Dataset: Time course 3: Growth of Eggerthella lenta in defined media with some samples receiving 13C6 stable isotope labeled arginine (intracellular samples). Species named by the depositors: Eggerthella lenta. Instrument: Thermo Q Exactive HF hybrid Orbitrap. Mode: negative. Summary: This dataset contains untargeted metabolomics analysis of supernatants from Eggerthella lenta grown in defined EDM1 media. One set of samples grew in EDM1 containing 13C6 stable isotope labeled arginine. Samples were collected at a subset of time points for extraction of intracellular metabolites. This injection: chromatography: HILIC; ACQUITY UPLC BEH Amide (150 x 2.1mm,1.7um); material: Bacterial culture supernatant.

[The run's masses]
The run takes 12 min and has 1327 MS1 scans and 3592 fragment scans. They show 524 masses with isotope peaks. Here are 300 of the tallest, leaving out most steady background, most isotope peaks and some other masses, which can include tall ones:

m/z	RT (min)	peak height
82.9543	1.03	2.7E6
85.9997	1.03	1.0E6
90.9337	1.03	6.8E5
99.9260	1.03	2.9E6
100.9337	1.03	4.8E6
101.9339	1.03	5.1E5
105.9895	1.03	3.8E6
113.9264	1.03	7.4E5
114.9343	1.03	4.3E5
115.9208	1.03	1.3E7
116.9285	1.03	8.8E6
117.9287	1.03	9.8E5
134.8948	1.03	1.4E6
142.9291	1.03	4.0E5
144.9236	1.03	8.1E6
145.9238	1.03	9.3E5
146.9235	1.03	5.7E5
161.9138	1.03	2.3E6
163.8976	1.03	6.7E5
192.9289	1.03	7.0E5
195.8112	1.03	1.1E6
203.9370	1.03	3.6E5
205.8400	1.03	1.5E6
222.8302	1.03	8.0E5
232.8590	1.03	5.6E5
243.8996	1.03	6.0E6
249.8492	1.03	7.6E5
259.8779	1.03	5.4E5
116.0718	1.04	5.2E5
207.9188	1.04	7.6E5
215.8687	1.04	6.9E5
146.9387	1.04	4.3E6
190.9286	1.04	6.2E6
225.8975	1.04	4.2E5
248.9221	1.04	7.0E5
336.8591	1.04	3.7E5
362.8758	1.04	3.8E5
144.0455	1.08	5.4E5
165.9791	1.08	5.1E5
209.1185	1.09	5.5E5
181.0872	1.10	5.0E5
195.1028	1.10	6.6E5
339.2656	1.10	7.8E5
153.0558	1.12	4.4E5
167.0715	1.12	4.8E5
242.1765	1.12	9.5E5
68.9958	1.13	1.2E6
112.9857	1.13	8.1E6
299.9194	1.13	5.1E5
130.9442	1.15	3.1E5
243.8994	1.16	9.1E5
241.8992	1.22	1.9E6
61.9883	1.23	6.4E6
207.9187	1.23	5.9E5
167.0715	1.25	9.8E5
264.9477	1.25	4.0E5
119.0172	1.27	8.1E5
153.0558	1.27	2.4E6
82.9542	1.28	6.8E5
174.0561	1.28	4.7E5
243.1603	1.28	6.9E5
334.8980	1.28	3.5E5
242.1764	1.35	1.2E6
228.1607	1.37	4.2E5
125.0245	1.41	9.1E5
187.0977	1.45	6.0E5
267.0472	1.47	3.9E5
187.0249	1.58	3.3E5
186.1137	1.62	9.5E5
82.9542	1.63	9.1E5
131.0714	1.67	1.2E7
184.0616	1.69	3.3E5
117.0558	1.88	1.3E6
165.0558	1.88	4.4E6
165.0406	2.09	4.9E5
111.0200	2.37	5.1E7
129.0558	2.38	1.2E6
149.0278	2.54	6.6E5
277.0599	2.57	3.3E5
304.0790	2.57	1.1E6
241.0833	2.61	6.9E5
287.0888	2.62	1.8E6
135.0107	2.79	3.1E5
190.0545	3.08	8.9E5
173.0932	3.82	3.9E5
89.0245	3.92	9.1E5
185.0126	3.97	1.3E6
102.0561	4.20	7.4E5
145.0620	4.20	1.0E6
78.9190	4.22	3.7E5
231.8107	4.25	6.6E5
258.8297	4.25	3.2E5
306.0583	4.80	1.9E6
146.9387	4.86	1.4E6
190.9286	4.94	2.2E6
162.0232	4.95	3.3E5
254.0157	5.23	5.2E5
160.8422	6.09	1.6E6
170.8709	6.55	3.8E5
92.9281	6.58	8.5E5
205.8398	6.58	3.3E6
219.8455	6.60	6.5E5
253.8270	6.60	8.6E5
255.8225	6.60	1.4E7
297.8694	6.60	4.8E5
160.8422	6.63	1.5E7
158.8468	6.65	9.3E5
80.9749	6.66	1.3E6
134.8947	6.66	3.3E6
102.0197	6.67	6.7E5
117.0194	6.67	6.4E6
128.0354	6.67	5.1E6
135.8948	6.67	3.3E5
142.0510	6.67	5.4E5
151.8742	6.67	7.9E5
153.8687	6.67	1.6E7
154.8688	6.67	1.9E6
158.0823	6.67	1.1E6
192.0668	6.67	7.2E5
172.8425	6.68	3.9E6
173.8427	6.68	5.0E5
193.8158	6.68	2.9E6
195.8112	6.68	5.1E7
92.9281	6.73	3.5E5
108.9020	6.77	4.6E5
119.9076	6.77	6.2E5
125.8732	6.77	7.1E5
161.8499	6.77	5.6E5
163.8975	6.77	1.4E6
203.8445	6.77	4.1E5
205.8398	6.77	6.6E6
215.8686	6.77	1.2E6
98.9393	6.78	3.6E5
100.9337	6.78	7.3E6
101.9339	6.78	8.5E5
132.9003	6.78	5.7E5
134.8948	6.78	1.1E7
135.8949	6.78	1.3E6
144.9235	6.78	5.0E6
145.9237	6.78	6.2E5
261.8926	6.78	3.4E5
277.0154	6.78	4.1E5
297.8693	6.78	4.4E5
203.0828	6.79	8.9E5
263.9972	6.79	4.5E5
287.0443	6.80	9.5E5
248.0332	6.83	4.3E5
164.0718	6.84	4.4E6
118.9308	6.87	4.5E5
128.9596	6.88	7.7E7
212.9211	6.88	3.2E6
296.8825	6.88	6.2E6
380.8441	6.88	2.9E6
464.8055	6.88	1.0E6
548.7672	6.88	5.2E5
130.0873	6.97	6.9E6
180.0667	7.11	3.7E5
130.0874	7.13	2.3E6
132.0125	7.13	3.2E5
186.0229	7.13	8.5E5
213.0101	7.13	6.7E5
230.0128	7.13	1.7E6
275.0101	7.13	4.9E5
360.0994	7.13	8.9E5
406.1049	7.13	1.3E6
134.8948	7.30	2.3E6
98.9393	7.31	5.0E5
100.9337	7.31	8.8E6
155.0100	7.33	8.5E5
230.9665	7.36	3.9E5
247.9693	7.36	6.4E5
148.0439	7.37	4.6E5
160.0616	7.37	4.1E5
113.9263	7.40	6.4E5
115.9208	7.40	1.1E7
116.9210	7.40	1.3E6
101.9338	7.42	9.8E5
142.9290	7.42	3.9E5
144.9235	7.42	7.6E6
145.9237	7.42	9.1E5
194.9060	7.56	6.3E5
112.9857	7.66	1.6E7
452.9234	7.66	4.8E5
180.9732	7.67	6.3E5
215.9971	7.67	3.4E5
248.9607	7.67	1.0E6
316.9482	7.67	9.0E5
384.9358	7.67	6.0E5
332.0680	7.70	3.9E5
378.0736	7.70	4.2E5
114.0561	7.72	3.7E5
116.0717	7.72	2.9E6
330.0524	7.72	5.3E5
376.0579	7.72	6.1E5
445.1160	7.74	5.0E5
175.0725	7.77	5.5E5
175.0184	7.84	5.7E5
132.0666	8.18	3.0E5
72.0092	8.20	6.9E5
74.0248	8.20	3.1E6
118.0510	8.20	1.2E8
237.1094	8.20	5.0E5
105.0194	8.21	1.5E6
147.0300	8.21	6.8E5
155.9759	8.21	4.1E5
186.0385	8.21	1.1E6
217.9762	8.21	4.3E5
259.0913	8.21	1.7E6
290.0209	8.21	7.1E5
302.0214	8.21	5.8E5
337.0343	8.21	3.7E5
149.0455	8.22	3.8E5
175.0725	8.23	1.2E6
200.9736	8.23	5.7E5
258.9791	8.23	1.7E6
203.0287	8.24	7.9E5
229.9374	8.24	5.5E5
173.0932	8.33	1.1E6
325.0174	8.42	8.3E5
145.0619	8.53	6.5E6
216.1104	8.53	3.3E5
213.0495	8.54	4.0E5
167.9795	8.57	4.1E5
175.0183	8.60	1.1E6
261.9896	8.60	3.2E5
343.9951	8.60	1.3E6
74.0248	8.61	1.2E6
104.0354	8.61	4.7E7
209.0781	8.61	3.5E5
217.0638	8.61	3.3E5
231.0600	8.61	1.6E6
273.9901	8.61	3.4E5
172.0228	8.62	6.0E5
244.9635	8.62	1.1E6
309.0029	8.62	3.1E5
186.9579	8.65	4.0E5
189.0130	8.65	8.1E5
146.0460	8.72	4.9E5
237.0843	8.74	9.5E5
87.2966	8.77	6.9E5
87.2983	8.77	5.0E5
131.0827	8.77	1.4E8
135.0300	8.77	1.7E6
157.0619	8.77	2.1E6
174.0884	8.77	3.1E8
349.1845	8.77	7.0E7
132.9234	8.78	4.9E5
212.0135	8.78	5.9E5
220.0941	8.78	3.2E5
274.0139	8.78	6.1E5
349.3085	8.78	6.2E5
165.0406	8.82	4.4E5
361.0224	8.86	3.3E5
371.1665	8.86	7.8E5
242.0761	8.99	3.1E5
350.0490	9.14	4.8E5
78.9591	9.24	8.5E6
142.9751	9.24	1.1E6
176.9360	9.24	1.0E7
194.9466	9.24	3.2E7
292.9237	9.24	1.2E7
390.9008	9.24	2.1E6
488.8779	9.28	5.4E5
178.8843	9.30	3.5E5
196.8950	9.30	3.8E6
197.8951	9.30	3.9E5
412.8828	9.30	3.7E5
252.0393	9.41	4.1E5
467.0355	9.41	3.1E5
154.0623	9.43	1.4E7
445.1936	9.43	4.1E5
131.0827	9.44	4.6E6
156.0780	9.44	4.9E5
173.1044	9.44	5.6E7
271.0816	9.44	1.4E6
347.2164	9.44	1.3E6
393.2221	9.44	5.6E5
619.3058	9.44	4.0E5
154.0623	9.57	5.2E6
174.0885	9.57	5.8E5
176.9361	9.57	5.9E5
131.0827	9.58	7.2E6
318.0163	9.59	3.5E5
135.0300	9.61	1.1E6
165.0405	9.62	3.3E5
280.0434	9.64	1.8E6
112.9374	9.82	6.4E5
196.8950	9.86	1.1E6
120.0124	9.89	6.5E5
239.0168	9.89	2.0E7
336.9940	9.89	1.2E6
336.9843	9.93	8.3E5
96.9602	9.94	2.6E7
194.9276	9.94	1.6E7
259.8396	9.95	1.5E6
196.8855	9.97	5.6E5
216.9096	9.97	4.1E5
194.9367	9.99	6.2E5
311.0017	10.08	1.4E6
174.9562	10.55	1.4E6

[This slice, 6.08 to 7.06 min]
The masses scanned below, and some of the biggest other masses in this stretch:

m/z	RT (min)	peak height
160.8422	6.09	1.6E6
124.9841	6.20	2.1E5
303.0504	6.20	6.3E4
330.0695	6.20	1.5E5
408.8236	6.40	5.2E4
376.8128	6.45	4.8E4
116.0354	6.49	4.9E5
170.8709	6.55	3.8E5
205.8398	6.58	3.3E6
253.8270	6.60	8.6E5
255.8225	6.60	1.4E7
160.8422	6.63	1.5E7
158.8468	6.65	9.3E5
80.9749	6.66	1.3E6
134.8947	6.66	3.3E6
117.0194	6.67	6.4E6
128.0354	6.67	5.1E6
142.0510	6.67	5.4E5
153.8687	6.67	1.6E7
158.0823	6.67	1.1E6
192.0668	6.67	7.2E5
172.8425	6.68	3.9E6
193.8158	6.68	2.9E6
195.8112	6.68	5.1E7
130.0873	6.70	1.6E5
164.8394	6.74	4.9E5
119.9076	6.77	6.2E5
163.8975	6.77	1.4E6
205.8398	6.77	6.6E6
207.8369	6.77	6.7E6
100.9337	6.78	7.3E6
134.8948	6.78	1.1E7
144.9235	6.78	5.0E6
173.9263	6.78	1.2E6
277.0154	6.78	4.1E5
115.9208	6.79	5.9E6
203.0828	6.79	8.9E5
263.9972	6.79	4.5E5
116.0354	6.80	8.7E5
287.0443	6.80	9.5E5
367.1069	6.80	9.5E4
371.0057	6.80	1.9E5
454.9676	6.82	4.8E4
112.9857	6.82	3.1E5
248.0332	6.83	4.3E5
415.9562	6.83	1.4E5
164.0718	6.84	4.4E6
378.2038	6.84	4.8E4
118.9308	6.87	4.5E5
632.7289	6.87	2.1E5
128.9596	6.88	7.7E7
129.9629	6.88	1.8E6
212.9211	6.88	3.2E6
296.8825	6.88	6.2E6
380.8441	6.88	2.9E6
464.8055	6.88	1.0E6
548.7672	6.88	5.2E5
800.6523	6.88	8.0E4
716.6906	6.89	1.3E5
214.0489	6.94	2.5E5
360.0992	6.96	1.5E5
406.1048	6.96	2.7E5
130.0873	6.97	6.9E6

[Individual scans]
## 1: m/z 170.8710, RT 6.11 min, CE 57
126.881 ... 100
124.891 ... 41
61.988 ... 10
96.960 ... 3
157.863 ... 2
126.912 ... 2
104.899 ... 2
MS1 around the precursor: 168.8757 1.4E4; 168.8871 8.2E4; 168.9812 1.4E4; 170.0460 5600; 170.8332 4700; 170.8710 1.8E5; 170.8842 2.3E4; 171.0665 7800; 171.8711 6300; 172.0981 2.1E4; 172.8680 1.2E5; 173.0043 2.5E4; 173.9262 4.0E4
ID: Reads as inorganic or metal-containing ion. Confidence 0.80.

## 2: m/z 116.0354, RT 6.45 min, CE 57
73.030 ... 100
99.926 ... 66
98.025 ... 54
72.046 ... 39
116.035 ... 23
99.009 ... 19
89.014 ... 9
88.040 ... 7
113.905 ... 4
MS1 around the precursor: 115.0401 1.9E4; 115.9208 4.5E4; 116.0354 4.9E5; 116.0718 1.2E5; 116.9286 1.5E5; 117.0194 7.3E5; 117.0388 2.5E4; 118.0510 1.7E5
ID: Ion formula C4H6NO3-; adduct and structure open. Confidence 1.00.
Peak assignments:
116.035 = C4H6NO3- precursor
99.009 = C4H3O3- (loss of NH3)
98.025 = C4H4NO2- (loss of H2O)
88.040 = C3H6NO2- (loss of CO)
73.030 = C3H5O2- (loss of HNCO)
72.046 = C3H6NO- (loss of CO2)

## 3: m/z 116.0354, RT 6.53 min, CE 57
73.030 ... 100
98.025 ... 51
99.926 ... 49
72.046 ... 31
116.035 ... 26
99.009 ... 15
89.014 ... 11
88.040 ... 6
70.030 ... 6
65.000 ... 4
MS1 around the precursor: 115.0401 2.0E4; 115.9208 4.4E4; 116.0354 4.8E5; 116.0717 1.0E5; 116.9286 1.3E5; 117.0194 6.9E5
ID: Ion formula C4H6NO3-; adduct and structure open. Confidence 1.00.
Peak assignments:
116.035 = C4H6NO3- precursor
99.009 = C4H3O3- (loss of NH3)
98.025 = C4H4NO2- (loss of H2O)
88.040 = C3H6NO2- (loss of CO)
73.030 = C3H5O2- (loss of HNCO)
72.046 = C3H6NO- (loss of CO2)
70.030 = C3H4NO- (loss of CH2O2)

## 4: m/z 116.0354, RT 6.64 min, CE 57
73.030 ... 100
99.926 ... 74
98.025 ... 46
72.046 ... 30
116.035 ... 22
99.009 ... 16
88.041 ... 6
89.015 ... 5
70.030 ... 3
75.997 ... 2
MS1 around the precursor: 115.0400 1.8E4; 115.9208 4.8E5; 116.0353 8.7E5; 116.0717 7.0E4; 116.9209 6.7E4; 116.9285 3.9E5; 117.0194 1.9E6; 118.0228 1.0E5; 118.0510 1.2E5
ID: Ion formula C4H6NO3-; adduct and structure open. Confidence 1.00.
Peak assignments:
116.035 = C4H6NO3- precursor
99.009 = C4H3O3- (loss of NH3)
98.025 = C4H4NO2- (loss of H2O)
88.041 = C3H6NO2- (loss of CO)
73.030 = C3H5O2- (loss of HNCO)
72.046 = C3H6NO- (loss of CO2)

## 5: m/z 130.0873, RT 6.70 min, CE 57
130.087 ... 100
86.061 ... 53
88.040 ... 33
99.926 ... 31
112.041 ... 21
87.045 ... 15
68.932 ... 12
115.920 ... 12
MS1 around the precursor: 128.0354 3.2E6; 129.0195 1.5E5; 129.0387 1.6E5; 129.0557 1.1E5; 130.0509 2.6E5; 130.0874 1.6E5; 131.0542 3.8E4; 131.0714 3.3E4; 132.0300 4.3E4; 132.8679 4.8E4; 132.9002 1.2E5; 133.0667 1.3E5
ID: Ion formula C6H12NO2-; adduct and structure open. Confidence 0.98. Class: Carboxylic acids and derivatives.
Peak assignments:
130.087 = C6H12NO2- precursor
88.040 = C3H6NO2- (loss of C3H6)
87.045 = C4H7O2- (loss of C2H5N)
86.061 = C4H8NO- (loss of C2H4O)

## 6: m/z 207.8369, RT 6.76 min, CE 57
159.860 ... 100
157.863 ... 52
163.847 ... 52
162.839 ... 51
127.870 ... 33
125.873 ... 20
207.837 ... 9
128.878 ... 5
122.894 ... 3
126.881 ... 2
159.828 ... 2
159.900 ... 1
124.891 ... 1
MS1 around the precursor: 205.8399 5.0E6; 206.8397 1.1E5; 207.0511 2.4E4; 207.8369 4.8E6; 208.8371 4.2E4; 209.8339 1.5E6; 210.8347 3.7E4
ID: Reads as inorganic or metal-containing ion. Confidence 0.80.

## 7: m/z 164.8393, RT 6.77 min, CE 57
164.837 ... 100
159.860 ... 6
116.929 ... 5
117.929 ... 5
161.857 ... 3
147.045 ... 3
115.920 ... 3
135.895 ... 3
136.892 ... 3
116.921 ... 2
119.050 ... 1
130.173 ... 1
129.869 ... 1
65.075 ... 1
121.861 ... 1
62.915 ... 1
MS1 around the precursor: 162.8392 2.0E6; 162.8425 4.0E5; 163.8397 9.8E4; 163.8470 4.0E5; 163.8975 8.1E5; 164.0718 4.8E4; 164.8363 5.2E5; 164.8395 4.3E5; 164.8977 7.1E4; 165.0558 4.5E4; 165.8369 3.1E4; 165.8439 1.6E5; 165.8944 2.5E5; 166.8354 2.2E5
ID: Reads as inorganic or metal-containing ion. Confidence 0.65. The spectrum may be mixed.

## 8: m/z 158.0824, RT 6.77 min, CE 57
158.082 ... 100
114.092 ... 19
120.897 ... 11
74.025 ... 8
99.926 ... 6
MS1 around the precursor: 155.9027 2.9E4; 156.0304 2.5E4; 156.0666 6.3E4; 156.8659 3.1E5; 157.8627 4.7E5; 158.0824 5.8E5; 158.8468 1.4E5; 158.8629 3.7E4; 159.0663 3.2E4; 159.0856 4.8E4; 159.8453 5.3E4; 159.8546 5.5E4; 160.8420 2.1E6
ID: Ion C7H12NO3-, likely [M-H]- of C7H13NO3; structure open. Confidence 0.98.
Chance of each structure for C7H13NO3 [M-H]-:
2-methylbutyrylglycine, CCC(C)C(=O)NCC(=O)O (41%)
Isovalerylglycine, CC(C)CC(=O)NCC(=O)O (10%)
Gly-C5:0, CCCCC(=O)NCC(=O)O (6%)
not listed (43%)
Peak assignments:
158.082 = C7H12NO3- precursor
114.092 = C6H12NO- (loss of CO2)
74.025 = C2H4NO2- (loss of C5H8O)

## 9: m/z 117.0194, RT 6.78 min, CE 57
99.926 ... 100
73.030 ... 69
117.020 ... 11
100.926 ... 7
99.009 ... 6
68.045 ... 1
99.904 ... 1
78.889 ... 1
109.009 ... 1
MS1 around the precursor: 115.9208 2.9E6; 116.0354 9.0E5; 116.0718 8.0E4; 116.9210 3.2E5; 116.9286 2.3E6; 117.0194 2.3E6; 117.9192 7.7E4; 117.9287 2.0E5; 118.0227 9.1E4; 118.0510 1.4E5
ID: Likely Succinic acid, O=C(O)CCC(=O)O (C4H6O4, [M-H]-). The spectrum may be mixed.

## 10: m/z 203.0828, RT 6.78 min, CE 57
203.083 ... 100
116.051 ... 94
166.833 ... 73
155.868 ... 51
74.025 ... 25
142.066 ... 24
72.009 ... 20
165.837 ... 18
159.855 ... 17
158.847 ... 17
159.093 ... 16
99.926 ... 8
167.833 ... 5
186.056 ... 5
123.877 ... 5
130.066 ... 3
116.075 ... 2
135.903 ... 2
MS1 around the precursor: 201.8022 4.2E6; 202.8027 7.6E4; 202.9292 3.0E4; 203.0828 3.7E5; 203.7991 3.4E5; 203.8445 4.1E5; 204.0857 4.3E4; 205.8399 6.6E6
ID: Likely Tryptophan, NC(Cc1c[nH]c2ccccc12)C(=O)O (C11H12N2O2, [M-H]-). Confidence 0.79. Class: Indoles and derivatives. The spectrum may be mixed.
Chance of each structure for C11H12N2O2 [M-H]-:
Tryptophan, NC(Cc1c[nH]c2ccccc12)C(=O)O (79%)
not listed (21%)
Peak assignments:
203.083 = C11H11N2O2- precursor
186.056 = C11H8NO2- (loss of NH3)
159.093 = C10H11N2- (loss of CO2)
142.066 = C10H8N- (loss of CH3NO2)
116.051 = C8H6N- (loss of C3H5NO2)
74.025 = C2H4NO2- glycinate
72.009 = C2H2NO2-

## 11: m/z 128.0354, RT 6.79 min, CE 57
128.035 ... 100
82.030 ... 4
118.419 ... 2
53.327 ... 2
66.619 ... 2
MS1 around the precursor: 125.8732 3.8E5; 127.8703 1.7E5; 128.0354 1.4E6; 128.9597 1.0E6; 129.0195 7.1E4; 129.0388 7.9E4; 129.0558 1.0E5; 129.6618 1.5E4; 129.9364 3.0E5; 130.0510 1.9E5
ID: Ion formula C5H6NO3-; adduct and structure open. This scan alone may not settle the call.

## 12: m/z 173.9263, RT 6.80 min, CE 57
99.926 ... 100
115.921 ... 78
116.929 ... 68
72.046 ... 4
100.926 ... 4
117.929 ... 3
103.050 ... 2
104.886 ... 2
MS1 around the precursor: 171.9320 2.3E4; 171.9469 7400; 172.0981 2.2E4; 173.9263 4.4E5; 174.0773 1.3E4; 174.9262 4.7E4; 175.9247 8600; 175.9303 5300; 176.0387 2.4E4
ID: Reads as metal adduct ion. Confidence 0.86.

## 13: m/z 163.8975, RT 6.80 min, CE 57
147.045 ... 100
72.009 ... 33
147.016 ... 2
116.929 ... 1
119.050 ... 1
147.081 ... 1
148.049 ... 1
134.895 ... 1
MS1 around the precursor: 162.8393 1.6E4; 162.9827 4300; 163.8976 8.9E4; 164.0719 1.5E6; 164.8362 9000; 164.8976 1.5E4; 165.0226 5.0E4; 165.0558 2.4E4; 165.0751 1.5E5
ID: Reads as inorganic or metal-containing ion. This scan alone may not settle the call. Confidence 0.78. The spectrum may be mixed.

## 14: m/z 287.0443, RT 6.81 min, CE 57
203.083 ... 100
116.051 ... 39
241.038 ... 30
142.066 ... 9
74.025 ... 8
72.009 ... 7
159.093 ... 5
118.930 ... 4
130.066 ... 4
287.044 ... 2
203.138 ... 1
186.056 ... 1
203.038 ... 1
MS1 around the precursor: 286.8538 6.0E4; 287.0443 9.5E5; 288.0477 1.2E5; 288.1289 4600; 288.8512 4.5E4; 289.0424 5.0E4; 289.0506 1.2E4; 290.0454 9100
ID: Losses from the precursor: CH2O2 to 241.038. Formula candidates: C11H12ClN2O5- 0.51. Assuming C11H12ClN2O5-: assigned product ions: 241.038 C10H10ClN2O3-, 142.066 C10H8N-, 130.066 C9H8N-, 116.051 C8H6N-, 74.025 C2H4NO2-, 72.009 C2H2NO2-.

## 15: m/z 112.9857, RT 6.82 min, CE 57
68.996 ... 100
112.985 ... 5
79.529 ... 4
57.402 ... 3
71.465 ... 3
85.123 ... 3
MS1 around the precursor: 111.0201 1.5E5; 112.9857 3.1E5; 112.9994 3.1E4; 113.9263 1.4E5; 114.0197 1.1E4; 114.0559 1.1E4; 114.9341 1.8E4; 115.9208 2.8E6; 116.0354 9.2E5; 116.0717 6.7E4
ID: Tentatively Trifluoroacetic acid, O=C(O)C(F)(F)F (C2HF3O2, [M-H]-). This scan alone may not settle the call. Confidence 0.59.
Chance of each structure for C2HF3O2 [M-H]-:
Trifluoroacetic acid, O=C(O)C(F)(F)F (59%)
2,2-difluoro-2-hydroxyacetyl fluoride, O=C(F)C(O)(F)F (6%)
3,3,4-trifluorodioxetane, FC1OOC1(F)F (4%)
not listed (31%)
Peak assignments:
112.985 = C2F3O2- precursor
68.996 = CF3- (loss of CO2)

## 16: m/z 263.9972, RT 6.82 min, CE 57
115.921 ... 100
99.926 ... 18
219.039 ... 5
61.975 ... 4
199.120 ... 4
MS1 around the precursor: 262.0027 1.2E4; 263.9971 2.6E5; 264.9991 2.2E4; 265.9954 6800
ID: Reads as inorganic or metal-containing ion. Confidence 0.65.

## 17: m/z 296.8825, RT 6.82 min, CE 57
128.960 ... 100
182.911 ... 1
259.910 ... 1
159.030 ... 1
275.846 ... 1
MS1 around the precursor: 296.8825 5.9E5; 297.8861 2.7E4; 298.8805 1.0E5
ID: Reads as inorganic or metal-containing ion. Confidence 0.65.

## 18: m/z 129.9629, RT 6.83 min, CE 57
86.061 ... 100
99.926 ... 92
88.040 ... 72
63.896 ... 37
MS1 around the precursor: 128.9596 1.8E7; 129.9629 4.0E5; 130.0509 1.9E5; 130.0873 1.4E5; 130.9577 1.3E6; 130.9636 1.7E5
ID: Reads as inorganic or metal-containing ion. This scan alone may not settle the call. Confidence 0.78.

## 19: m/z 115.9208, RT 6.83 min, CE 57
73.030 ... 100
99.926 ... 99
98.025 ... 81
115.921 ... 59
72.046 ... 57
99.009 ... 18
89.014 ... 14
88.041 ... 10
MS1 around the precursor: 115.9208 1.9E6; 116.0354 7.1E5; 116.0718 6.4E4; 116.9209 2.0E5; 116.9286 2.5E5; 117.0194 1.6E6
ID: No annotation.

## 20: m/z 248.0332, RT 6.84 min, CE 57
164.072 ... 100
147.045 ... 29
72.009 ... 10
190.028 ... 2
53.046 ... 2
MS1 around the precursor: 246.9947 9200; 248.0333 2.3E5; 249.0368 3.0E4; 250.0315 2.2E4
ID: Formula candidates: C9H11ClNO5- 0.17.

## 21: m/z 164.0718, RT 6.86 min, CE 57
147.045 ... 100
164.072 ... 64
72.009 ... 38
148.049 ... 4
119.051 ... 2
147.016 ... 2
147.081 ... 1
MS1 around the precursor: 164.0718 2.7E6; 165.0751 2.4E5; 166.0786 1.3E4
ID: Ion formula C9H10NO2-; adduct and structure open. Confidence 1.00. Class: Carboxylic acids and derivatives.
Peak assignments:
164.072 = C9H10NO2- precursor
147.045 = C9H7O2- (loss of NH3)
72.009 = C2H2NO2- (loss of C7H8)

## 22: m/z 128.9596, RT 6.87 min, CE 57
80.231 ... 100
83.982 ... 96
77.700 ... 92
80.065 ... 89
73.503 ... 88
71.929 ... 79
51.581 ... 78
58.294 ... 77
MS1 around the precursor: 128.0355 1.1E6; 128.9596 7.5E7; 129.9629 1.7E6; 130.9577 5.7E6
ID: Reads as inorganic or metal-containing ion. This scan alone may not settle the call. Confidence 0.78.

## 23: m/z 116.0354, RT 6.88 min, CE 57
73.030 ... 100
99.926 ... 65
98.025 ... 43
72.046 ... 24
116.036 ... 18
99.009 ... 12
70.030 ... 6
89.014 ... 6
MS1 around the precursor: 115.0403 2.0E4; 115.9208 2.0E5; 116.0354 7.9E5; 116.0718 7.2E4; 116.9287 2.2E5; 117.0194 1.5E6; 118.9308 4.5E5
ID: Ion formula C4H6NO3-; adduct and structure open. Confidence 1.00.
Peak assignments:
116.036 = C4H6NO3- precursor
99.009 = C4H3O3- (loss of NH3)
98.025 = C4H4NO2- (loss of H2O)
73.030 = C3H5O2- (loss of HNCO)
72.046 = C3H6NO- (loss of CO2)
70.030 = C3H4NO- (loss of CH2O2)

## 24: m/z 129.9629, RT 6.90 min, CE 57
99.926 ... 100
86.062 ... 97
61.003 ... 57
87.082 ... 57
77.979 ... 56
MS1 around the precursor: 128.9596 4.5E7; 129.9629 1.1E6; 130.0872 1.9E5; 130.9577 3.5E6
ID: Reads as inorganic or metal-containing ion. This scan alone may not settle the call. Confidence 0.78.

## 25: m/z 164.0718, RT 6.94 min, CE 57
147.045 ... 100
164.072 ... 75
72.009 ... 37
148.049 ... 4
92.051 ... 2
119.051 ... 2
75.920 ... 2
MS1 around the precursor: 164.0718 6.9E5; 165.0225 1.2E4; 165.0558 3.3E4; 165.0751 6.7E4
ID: C9H11NO2, seen as [M-H]-; assigned to Phenylalanine, NC(Cc1ccccc1)C(=O)O. Confidence 0.97. Class: Carboxylic acids and derivatives.
Chance of each structure for C9H11NO2 [M-H]-:
Phenylalanine, NC(Cc1ccccc1)C(=O)O (97%)
not listed (3%)
Peak assignments:
164.072 = C9H10NO2- precursor
147.045 = C9H7O2- (loss of NH3)
72.009 = C2H2NO2- (loss of C7H8)

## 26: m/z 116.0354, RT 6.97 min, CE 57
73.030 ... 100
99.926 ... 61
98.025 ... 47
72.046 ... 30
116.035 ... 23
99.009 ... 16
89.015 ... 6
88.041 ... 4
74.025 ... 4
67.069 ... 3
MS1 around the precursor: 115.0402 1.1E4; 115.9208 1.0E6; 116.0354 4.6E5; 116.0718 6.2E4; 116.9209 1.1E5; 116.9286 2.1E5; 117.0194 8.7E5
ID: Ion formula C4H6NO3-; adduct and structure open. Confidence 1.00.
Peak assignments:
116.035 = C4H6NO3- precursor
99.009 = C4H3O3- (loss of NH3)
98.025 = C4H4NO2- (loss of H2O)
88.041 = C3H6NO2- (loss of CO)
73.030 = C3H5O2- (loss of HNCO)
72.046 = C3H6NO- (loss of CO2)

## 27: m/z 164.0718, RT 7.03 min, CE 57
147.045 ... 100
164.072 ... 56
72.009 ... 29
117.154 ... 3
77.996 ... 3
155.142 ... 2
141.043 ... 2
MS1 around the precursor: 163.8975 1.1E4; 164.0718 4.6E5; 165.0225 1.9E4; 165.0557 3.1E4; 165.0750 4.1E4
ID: Ion C9H10NO2-, likely [M-H]- of C9H11NO2; structure open. Confidence 0.95.
Chance of each structure for C9H11NO2 [M-H]-:
Phenylalanine, NC(Cc1ccccc1)C(=O)O (16%)
not listed (84%)
Peak assignments:
164.072 = C9H10NO2- precursor
147.045 = C9H7O2- (loss of NH3)
72.009 = C2H2NO2- (loss of C7H8)

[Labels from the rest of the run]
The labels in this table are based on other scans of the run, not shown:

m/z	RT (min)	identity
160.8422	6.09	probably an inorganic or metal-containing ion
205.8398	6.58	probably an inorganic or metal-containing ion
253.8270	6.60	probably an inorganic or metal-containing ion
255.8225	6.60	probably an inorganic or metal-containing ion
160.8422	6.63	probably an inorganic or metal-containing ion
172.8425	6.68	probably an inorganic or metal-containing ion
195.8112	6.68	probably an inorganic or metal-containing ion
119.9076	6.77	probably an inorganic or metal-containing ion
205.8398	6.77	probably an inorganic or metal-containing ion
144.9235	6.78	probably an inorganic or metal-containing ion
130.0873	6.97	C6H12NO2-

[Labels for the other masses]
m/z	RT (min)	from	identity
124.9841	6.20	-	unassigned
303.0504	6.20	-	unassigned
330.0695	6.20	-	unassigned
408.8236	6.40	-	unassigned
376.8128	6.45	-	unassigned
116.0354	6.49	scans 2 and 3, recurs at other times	C4H6NO3- (perhaps background, or a peak's tail)
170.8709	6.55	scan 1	probably an inorganic or metal-containing ion
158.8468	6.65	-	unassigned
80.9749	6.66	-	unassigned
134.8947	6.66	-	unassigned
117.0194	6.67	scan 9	likely Succinic acid, C4H6O4 [M-H]- (the spectrum may be mixed)
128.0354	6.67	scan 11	probably C5H6NO3-
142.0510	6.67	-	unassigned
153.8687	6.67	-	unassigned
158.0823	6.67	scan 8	probably C7H13NO3 [M-H]-
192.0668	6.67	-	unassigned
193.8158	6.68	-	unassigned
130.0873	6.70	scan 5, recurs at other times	C6H12NO2- (perhaps background, or a peak's tail)
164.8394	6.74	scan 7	probably an inorganic or metal-containing ion
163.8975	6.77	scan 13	probably an inorganic or metal-containing ion
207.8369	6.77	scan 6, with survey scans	probably an isotope peak of 205.8398
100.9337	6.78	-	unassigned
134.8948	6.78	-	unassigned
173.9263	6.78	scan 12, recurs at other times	probably a metal adduct ion (perhaps background, or a peak's tail)
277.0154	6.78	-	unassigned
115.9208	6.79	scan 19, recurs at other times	unassigned (perhaps background, or a peak's tail)
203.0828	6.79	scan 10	likely Tryptophan, C11H12N2O2 [M-H]- (the spectrum may be mixed)
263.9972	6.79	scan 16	probably an inorganic or metal-containing ion
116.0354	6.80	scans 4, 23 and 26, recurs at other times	C4H6NO3- (perhaps background, or a peak's tail)
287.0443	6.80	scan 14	unassigned
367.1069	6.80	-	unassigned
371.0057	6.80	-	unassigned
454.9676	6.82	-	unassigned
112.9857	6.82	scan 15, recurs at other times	tentatively Trifluoroacetic acid, C2HF3O2 [M-H]-, usually a lab contaminant (perhaps background, or a peak's tail)
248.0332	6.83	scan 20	unassigned
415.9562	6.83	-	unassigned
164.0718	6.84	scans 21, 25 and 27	Phenylalanine, C9H11NO2 [M-H]-
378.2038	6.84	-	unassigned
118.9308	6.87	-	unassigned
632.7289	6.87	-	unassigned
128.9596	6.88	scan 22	probably an inorganic or metal-containing ion
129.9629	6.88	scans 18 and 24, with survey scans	probably an isotope peak of 128.9596
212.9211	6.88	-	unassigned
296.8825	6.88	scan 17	probably an inorganic or metal-containing ion
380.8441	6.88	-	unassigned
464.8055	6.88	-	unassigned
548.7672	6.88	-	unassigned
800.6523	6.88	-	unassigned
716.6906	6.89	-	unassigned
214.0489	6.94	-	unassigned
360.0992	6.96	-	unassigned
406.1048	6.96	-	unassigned